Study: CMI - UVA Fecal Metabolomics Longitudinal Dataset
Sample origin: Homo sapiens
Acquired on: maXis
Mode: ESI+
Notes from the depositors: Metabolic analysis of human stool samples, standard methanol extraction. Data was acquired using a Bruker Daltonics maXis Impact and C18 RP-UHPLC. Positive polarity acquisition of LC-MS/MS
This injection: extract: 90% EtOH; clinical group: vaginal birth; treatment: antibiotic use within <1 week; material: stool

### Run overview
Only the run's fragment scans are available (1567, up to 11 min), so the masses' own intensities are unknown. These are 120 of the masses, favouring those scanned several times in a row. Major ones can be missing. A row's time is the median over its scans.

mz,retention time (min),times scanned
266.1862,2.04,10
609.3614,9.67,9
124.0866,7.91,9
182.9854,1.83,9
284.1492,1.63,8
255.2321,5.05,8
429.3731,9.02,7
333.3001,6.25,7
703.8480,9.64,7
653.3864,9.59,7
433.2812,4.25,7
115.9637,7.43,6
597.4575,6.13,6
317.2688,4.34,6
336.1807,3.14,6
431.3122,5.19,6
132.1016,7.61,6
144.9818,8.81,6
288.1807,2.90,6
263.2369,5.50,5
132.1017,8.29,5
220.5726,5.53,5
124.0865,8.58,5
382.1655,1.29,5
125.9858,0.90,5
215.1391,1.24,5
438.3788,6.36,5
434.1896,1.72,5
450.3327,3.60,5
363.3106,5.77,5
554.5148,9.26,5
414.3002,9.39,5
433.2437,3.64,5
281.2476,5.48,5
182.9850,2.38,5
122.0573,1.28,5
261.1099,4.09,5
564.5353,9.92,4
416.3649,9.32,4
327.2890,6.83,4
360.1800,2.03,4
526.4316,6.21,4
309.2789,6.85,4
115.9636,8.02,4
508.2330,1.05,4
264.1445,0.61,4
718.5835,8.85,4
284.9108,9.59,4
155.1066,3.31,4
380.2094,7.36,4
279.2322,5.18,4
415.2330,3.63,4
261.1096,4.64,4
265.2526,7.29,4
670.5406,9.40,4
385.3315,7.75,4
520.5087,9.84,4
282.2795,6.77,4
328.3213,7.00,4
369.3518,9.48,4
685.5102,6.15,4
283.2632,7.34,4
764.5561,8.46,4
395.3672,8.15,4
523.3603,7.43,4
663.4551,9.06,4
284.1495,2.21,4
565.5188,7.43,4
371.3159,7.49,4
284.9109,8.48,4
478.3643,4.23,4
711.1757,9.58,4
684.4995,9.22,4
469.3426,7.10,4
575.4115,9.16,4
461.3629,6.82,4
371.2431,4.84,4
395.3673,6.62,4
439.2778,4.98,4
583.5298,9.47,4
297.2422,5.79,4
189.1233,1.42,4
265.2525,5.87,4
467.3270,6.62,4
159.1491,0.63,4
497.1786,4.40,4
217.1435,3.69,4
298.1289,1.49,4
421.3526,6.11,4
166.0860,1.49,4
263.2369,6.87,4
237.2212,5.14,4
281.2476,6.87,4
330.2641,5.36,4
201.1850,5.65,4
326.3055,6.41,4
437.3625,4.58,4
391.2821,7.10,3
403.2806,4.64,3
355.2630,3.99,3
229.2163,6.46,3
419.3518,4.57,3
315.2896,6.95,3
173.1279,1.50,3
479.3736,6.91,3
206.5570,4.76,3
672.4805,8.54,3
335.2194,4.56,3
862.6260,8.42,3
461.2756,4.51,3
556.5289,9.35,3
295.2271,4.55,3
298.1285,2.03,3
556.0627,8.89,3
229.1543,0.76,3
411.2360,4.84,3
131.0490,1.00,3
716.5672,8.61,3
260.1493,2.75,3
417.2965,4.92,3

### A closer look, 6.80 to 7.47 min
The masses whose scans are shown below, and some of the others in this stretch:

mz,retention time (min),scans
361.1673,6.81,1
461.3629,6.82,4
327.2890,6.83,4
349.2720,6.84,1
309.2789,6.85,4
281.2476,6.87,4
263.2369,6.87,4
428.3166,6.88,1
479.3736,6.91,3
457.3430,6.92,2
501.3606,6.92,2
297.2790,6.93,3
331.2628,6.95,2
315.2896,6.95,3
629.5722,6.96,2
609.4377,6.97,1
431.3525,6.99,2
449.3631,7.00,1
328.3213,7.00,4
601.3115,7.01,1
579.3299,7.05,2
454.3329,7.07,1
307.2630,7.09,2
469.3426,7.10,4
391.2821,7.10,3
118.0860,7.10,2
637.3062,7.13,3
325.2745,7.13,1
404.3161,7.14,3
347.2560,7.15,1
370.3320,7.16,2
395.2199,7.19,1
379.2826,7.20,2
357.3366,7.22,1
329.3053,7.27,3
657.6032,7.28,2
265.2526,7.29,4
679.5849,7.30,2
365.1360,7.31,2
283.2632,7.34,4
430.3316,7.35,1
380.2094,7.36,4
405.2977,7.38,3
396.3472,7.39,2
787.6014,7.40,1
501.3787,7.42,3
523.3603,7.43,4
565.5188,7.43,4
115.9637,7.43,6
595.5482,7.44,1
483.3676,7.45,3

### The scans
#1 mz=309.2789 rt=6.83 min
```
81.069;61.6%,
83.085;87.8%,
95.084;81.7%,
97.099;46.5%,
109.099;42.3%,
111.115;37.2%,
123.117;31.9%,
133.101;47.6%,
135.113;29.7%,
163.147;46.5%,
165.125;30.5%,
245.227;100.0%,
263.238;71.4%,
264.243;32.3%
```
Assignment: A weak lead: FA 18:2 ethyl ester, C20H36O2, [M+H]+. A better scan would help confirm this.
Peak formulas, by exact mass: 81.069 C6H9+; 83.085 C6H11+; 95.084 C7H11+; 123.117 C9H15+; 133.101 C10H13+; 163.147 C12H19+; 245.227 C18H29+

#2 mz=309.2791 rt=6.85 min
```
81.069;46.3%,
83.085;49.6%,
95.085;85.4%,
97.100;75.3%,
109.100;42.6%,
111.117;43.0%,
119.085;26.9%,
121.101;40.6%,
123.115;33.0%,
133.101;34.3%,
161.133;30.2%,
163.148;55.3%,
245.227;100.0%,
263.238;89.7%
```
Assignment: Composition C20H37O2+; not identified further. Likely class: Fatty Acyls.
Peak formulas, by exact mass: 81.069 C6H9+; 83.085 C6H11+; 95.085 C7H11+; 97.100 C7H13+; 109.100 C8H13+; 111.117 C8H15+; 119.085 C9H11+; 121.101 C9H13+; 133.101 C10H13+; 161.133 C12H17+; 163.148 C12H19+

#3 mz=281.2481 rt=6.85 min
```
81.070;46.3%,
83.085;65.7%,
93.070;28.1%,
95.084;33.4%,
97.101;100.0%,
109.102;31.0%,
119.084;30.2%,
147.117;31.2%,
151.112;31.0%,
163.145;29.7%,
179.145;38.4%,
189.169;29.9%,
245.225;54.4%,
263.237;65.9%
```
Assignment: Ion C18H33O2+, likely [M+H]+ of C18H32O2; structure open. Likely class: Fatty Acyls.
Peak formulas, by exact mass: 81.070 C6H9+; 83.085 C6H11+; 93.070 C7H9+; 97.101 C7H13+; 109.102 C8H13+; 147.117 C11H15+; 151.112 C10H15O+; 263.237 C18H31O+ (H2O lost)

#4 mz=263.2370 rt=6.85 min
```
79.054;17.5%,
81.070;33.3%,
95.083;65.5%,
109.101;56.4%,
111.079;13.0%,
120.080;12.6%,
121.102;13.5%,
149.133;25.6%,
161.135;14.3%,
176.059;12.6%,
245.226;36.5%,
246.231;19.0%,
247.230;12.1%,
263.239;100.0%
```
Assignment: Elutes with scan 3, and the two masses fit one molecule, C18H32O2, as [M+H]+ there and [M+H-H2O]+ here. Going by this scan only: Mass differences fit H2O to 245.226. Fragments with one fitting formula: 149.133 C11H17+, 109.101 C8H13+, 81.070 C6H9+, 79.054 C6H7+. Formula: undetermined. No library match.

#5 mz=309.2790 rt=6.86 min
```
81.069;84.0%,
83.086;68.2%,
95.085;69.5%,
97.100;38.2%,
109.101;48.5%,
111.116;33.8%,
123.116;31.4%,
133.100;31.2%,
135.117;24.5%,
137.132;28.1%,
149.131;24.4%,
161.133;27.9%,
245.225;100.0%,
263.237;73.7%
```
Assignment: A weak lead: FA 18:2 ethyl ester, C20H36O2, [M+H]+.
Peak formulas, by exact mass: 81.069 C6H9+; 83.086 C6H11+; 95.085 C7H11+; 97.100 C7H13+; 109.101 C8H13+; 111.116 C8H15+; 123.116 C9H15+; 133.100 C10H13+; 135.117 C10H15+; 137.132 C10H17+; 149.131 C11H17+; 161.133 C12H17+; 245.225 C18H29+; 263.237 C18H31O+ (C2H6O lost)

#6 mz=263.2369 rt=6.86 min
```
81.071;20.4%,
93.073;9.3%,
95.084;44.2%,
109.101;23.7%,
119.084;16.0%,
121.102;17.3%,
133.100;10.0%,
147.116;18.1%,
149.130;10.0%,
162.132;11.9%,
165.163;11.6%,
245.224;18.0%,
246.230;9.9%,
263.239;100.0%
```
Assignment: Appears at about the same time as scan 3, and the two masses fit one molecule, C18H32O2, as [M+H]+ there and [M+H-H2O]+ here. Going by this scan only: Fragments with one fitting formula: 109.101 C8H13+. Formula: undetermined. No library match.

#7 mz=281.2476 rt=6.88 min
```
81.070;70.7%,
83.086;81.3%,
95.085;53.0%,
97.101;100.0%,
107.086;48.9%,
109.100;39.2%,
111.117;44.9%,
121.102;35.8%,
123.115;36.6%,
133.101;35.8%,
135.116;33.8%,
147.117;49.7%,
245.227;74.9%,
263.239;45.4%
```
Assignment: Composition C18H33O2+; not identified further. Likely class: Fatty Acyls.
Peak formulas, by exact mass: 81.070 C6H9+; 83.086 C6H11+; 95.085 C7H11+; 97.101 C7H13+; 107.086 C8H11+; 111.117 C8H15+; 121.102 C9H13+; 133.101 C10H13+; 135.116 C10H15+; 147.117 C11H15+

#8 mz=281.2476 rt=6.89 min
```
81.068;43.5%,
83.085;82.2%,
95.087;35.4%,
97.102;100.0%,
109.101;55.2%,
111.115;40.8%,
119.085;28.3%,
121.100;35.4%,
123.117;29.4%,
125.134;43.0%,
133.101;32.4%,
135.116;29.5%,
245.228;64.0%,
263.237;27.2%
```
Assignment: Composition C18H33O2+; not identified further. A better scan would help confirm this.
Peak formulas, by exact mass: 83.085 C6H11+; 97.102 C7H13+; 109.101 C8H13+; 119.085 C9H11+; 121.100 C9H13+; 123.117 C9H15+; 133.101 C10H13+; 135.116 C10H15+; 263.237 C18H31O+ (H2O lost)

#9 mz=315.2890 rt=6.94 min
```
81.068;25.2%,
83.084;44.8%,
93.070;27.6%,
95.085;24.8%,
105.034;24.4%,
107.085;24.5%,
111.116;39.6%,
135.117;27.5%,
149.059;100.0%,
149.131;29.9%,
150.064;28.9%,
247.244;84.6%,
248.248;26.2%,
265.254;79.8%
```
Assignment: Ion C19H39O3+, likely [M+H]+ of C19H38O3; structure open.

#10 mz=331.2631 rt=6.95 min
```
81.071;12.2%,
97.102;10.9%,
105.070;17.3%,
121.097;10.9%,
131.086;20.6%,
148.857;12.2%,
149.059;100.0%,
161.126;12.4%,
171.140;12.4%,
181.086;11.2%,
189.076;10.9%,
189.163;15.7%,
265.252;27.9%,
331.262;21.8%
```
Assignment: Composition C22H35O2+; not identified further.
Peak formulas, by exact mass: 97.102 C7H13+; 105.070 C8H9+; 131.086 C10H11+; 149.059 C9H9O2+; 189.163 C14H21+; 265.252 C18H33O+ (C4H2O lost); 331.262 precursor

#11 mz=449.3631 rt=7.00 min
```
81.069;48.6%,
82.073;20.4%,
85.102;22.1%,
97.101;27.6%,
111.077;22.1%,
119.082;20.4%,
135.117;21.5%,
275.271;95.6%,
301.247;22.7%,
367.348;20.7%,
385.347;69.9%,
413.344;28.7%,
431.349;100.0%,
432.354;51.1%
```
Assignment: Best ion formula, uncertain: C28H49O4+.

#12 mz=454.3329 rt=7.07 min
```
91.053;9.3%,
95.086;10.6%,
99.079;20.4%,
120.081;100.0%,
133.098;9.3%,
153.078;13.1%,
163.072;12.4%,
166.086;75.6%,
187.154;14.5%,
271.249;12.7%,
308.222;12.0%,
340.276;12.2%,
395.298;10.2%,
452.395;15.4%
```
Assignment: Fragments with one fitting formula: 166.086 C9H12NO2+, 120.081 C8H10N+. Formula: undetermined. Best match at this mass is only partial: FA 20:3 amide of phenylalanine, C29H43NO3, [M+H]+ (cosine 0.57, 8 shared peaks).

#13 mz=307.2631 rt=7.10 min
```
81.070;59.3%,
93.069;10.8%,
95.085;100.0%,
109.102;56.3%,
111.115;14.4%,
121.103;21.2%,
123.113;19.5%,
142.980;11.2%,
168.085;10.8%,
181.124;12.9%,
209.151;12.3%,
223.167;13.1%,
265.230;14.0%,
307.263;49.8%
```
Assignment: Composition C20H35O2+; not identified further.
Peak formulas, by exact mass: 81.070 C6H9+; 93.069 C7H9+; 95.085 C7H11+; 109.102 C8H13+; 307.263 precursor

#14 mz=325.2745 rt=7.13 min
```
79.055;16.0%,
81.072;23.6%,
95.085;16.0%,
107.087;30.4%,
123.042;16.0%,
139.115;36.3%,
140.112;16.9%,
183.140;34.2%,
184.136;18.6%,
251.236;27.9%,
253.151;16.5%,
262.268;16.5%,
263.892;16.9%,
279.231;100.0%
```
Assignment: Best ion formula, uncertain: C20H37O3+. A better scan would help confirm this. Much of the strong signal is not assigned to this ion.

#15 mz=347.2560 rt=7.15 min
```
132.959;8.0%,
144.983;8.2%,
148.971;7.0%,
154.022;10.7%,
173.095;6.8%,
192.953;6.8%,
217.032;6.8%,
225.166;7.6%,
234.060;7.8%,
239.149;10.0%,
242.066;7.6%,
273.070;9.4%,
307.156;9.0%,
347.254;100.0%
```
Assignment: Best ion formula, uncertain: C20H36NaO3+. Another ion of the same compound would help confirm this.

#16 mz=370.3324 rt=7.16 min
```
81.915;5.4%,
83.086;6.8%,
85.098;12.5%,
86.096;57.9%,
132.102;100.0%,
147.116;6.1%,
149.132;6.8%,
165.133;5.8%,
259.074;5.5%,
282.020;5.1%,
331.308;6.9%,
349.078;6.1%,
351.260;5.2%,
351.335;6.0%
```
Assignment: Composition C22H44NO3+; not identified further.
Peak formulas, by exact mass: 83.086 C6H11+; 86.096 C5H12N+; 132.102 C6H14NO2+; 147.116 C11H15+; 149.132 C11H17+

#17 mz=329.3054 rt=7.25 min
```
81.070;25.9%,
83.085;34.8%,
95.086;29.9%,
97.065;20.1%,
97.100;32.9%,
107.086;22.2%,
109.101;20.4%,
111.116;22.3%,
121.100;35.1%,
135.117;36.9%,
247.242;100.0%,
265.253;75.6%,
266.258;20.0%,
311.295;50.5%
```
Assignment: Ion C20H41O3+, likely [M+H]+ of C20H40O3; structure open. Likely class: Fatty Acyls.
Chance of each structure for C20H40O3 [M+H]+: ethyl 12-hydroxyoctadecanoate, CCCCCCC(O)CCCCCCCCCCC(=O)OCC, p=9%; ethyl 10-hydroxyoctadecanoate, CCCCCCCCC(O)CCCCCCCCC(=O)OCC, p=7%; ethyl 9-hydroxyoctadecanoate, CCCCCCCCCC(O)CCCCCCCC(=O)OCC, p=6%; not listed, p=78%
Peak formulas, by exact mass: 81.070 C6H9+; 83.085 C6H11+; 95.086 C7H11+; 97.065 C6H9O+; 97.100 C7H13+; 107.086 C8H11+; 109.101 C8H13+; 111.116 C8H15+; 135.117 C10H15+; 247.242 C18H31+

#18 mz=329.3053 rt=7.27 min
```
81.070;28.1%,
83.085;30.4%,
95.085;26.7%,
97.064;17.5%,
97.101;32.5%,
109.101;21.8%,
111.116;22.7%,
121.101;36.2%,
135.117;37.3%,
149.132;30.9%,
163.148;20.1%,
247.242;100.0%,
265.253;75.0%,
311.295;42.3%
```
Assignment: Ion C20H41O3+, likely [M+H]+ of C20H40O3; structure open. Likely class: Fatty Acyls.
Chance of each structure for C20H40O3 [M+H]+: ethyl 12-hydroxyoctadecanoate, CCCCCCC(O)CCCCCCCCCCC(=O)OCC, p=9%; ethyl 10-hydroxyoctadecanoate, CCCCCCCCC(O)CCCCCCCCC(=O)OCC, p=7%; ethyl 9-hydroxyoctadecanoate, CCCCCCCCCC(O)CCCCCCCC(=O)OCC, p=6%; not listed, p=78%
Peak formulas, by exact mass: 81.070 C6H9+; 83.085 C6H11+; 95.085 C7H11+; 97.064 C6H9O+; 97.101 C7H13+; 109.101 C8H13+; 111.116 C8H15+; 121.101 C9H13+; 135.117 C10H15+; 149.132 C11H17+; 163.148 C12H19+; 247.242 C18H31+

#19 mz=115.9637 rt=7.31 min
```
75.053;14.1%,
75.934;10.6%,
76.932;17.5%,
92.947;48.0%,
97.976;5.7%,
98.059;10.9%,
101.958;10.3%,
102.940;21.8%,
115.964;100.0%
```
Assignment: Reads as inorganic or metal-containing ion.

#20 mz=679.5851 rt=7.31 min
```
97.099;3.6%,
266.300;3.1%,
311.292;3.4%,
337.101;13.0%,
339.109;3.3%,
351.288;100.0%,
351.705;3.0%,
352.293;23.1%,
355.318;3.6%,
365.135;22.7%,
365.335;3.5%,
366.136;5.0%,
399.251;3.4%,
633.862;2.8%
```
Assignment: Comes out with scan 17, and together they fit one molecule, C20H40O3, as [M+H]+ there and [2M+Na]+ here. So this ion is probably C40H80NaO6+.
Peak formulas, by exact mass: 351.288 C22H39O3+

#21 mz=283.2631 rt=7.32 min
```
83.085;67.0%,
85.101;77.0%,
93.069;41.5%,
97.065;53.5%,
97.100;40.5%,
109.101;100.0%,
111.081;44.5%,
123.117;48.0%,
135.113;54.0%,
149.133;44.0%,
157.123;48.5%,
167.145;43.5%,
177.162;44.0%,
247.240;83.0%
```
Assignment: Composition C18H35O2+; not identified further.

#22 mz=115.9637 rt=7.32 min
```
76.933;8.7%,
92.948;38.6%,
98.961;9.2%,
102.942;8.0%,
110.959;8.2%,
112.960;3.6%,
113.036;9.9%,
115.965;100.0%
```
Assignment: Reads as inorganic or metal-containing ion.

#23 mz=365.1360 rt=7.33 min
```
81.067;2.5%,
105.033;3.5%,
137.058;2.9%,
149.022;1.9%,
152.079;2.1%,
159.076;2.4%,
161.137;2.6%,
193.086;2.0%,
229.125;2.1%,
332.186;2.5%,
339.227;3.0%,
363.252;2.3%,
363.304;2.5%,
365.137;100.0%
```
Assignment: Best ion formula, uncertain: C20H22NaO5+. Another ion of the same compound would help confirm this.

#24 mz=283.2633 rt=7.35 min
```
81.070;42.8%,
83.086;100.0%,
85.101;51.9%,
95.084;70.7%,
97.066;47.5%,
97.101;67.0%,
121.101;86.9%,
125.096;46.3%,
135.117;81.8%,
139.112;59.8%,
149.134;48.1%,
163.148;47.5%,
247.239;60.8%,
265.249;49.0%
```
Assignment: Composition C18H35O2+; not identified further.
Peak formulas, by exact mass: 81.070 C6H9+; 83.086 C6H11+; 85.101 C6H13+; 95.084 C7H11+; 97.101 C7H13+; 121.101 C9H13+; 125.096 C8H13O+; 135.117 C10H15+; 139.112 C9H15O+

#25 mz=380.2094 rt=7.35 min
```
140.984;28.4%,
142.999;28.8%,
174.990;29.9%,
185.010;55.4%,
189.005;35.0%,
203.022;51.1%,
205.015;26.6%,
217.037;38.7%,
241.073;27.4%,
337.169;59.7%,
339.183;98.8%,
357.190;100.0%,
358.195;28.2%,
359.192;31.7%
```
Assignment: Reads as metal adduct ion.

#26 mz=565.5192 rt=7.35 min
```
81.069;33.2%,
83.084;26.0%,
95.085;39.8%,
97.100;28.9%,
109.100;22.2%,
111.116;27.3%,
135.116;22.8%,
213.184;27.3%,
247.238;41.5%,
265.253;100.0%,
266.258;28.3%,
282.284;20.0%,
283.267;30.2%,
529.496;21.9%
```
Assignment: Composition C36H69O4+; not identified further. A better scan would help confirm this.

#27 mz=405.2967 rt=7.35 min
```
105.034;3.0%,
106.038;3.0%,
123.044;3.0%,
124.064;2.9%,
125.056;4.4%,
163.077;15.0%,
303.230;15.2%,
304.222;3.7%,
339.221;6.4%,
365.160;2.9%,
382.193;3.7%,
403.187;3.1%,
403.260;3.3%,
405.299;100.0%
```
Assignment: Fragments with one fitting formula: 123.044 C7H7O2+. Formula: undetermined. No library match.

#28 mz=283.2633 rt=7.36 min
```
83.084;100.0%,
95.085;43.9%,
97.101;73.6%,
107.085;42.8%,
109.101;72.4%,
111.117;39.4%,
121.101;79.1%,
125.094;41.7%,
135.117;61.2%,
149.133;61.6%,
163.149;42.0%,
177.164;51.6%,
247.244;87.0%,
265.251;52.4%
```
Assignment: Composition C18H35O2+; not identified further.

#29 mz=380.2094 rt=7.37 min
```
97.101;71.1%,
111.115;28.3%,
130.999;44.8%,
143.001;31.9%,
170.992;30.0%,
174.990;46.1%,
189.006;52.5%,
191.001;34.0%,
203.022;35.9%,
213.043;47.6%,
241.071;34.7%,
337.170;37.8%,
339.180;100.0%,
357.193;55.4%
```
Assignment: Fragments with one fitting formula: 97.101 C7H13+. Formula: undetermined. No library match.

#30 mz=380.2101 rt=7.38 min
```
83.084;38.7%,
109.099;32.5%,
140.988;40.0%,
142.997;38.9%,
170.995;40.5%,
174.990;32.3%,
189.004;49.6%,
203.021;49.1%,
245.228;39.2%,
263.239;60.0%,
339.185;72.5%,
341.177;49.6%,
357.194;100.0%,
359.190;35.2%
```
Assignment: Formula: undetermined. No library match.

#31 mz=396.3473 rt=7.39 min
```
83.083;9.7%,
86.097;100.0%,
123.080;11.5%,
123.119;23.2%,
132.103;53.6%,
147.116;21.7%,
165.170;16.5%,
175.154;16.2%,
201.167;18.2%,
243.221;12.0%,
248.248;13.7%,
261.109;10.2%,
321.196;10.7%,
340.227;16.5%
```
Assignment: A weak lead: FA 18:1 amide of leucine, C24H45NO3, [M+H]+.

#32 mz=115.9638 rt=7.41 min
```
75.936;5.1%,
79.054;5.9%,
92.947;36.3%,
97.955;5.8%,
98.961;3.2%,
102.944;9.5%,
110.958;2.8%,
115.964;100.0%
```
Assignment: Reads as inorganic or metal-containing ion.

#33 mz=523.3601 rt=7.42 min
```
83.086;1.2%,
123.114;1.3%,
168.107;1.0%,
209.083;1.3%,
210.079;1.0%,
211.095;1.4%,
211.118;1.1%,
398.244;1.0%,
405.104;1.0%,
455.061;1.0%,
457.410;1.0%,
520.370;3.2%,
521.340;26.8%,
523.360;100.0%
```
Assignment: Best ion formula, uncertain: C28H52NaO7+. A better scan would help confirm this.

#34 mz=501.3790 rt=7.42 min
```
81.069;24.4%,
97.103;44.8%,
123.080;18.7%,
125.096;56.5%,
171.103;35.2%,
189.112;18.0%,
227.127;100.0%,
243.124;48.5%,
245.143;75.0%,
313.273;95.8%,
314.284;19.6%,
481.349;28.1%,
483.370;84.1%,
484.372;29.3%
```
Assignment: Composition C28H53O7+; not identified further. A better scan would help confirm this.

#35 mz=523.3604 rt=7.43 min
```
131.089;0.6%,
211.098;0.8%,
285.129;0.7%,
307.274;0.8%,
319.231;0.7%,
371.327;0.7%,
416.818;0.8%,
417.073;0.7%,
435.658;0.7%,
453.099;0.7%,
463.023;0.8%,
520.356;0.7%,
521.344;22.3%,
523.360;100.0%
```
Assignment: Best ion formula, uncertain: C28H52NaO7+. A better scan would help confirm this.

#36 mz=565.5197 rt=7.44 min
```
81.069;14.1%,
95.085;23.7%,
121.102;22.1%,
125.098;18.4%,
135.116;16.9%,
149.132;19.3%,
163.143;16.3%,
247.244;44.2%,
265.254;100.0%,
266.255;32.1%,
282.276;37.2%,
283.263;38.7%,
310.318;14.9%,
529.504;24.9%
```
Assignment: Composition C36H69O4+; not identified further.

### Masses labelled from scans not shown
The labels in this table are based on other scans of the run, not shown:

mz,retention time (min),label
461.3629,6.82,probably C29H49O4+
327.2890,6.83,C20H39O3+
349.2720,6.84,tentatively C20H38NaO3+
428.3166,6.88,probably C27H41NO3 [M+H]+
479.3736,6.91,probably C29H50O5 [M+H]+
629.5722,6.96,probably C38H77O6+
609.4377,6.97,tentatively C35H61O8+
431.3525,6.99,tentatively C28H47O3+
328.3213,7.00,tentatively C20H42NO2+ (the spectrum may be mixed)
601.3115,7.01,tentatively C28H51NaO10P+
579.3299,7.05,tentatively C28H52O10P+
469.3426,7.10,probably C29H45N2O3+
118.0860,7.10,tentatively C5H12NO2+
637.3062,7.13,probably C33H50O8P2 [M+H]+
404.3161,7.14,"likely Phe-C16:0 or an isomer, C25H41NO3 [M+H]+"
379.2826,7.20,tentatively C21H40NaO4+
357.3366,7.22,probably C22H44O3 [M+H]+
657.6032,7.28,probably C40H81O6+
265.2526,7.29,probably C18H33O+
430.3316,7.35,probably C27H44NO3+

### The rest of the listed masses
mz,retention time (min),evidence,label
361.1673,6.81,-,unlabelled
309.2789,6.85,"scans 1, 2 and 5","tentatively FA 18:2 ethyl ester, C20H36O2 [M+H]+"
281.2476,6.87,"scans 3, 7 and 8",probably C18H32O2 [M+H]+
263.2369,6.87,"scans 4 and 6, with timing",probably [M+H-H2O]+ of the molecule that gives 281.2476 (C18H32O2)
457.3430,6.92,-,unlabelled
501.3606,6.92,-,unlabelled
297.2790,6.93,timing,probably [M+H-H2O]+ of the molecule that gives 315.2896 (C19H38O3)
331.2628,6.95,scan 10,C22H35O2+
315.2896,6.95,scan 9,probably C19H38O3 [M+H]+
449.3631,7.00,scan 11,tentatively C28H49O4+
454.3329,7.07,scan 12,unlabelled
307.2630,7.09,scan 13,C20H35O2+
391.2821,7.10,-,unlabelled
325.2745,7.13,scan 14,tentatively C20H37O3+ (the spectrum may be mixed)
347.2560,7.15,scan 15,tentatively C20H36NaO3+
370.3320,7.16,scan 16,C22H44NO3+
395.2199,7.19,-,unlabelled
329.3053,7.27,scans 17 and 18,probably C20H40O3 [M+H]+
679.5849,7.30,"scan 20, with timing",probably [2M+Na]+ of the molecule that gives 329.3053 (C20H40O3)
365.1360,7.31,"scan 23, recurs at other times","tentatively C20H22NaO5+ (perhaps background, or a peak's tail)"
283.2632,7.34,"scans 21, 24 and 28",probably C18H35O2+
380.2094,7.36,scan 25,probably a metal adduct ion
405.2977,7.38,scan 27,unlabelled
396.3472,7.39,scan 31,"tentatively FA 18:1 amide of leucine, C24H45NO3 [M+H]+"
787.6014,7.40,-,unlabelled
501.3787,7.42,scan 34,probably C28H53O7+
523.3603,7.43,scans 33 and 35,tentatively C28H52NaO7+
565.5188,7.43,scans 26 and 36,probably C36H69O4+
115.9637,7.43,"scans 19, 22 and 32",probably an inorganic or metal-containing ion
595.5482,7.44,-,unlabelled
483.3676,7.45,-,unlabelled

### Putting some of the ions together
- At 6.87 min, 2 masses probably come from one molecule, C18H32O2: 281.2476 [M+H]+ and 263.2369 [M+H-H2O]+.
- At 6.95 min, 2 masses probably come from one molecule, C19H38O3: 315.2896 [M+H]+ and 297.2790 [M+H-H2O]+.
- At 7.27 min, 2 masses probably come from one molecule, C20H40O3: 329.3053 [M+H]+ and 679.5849 [2M+Na]+.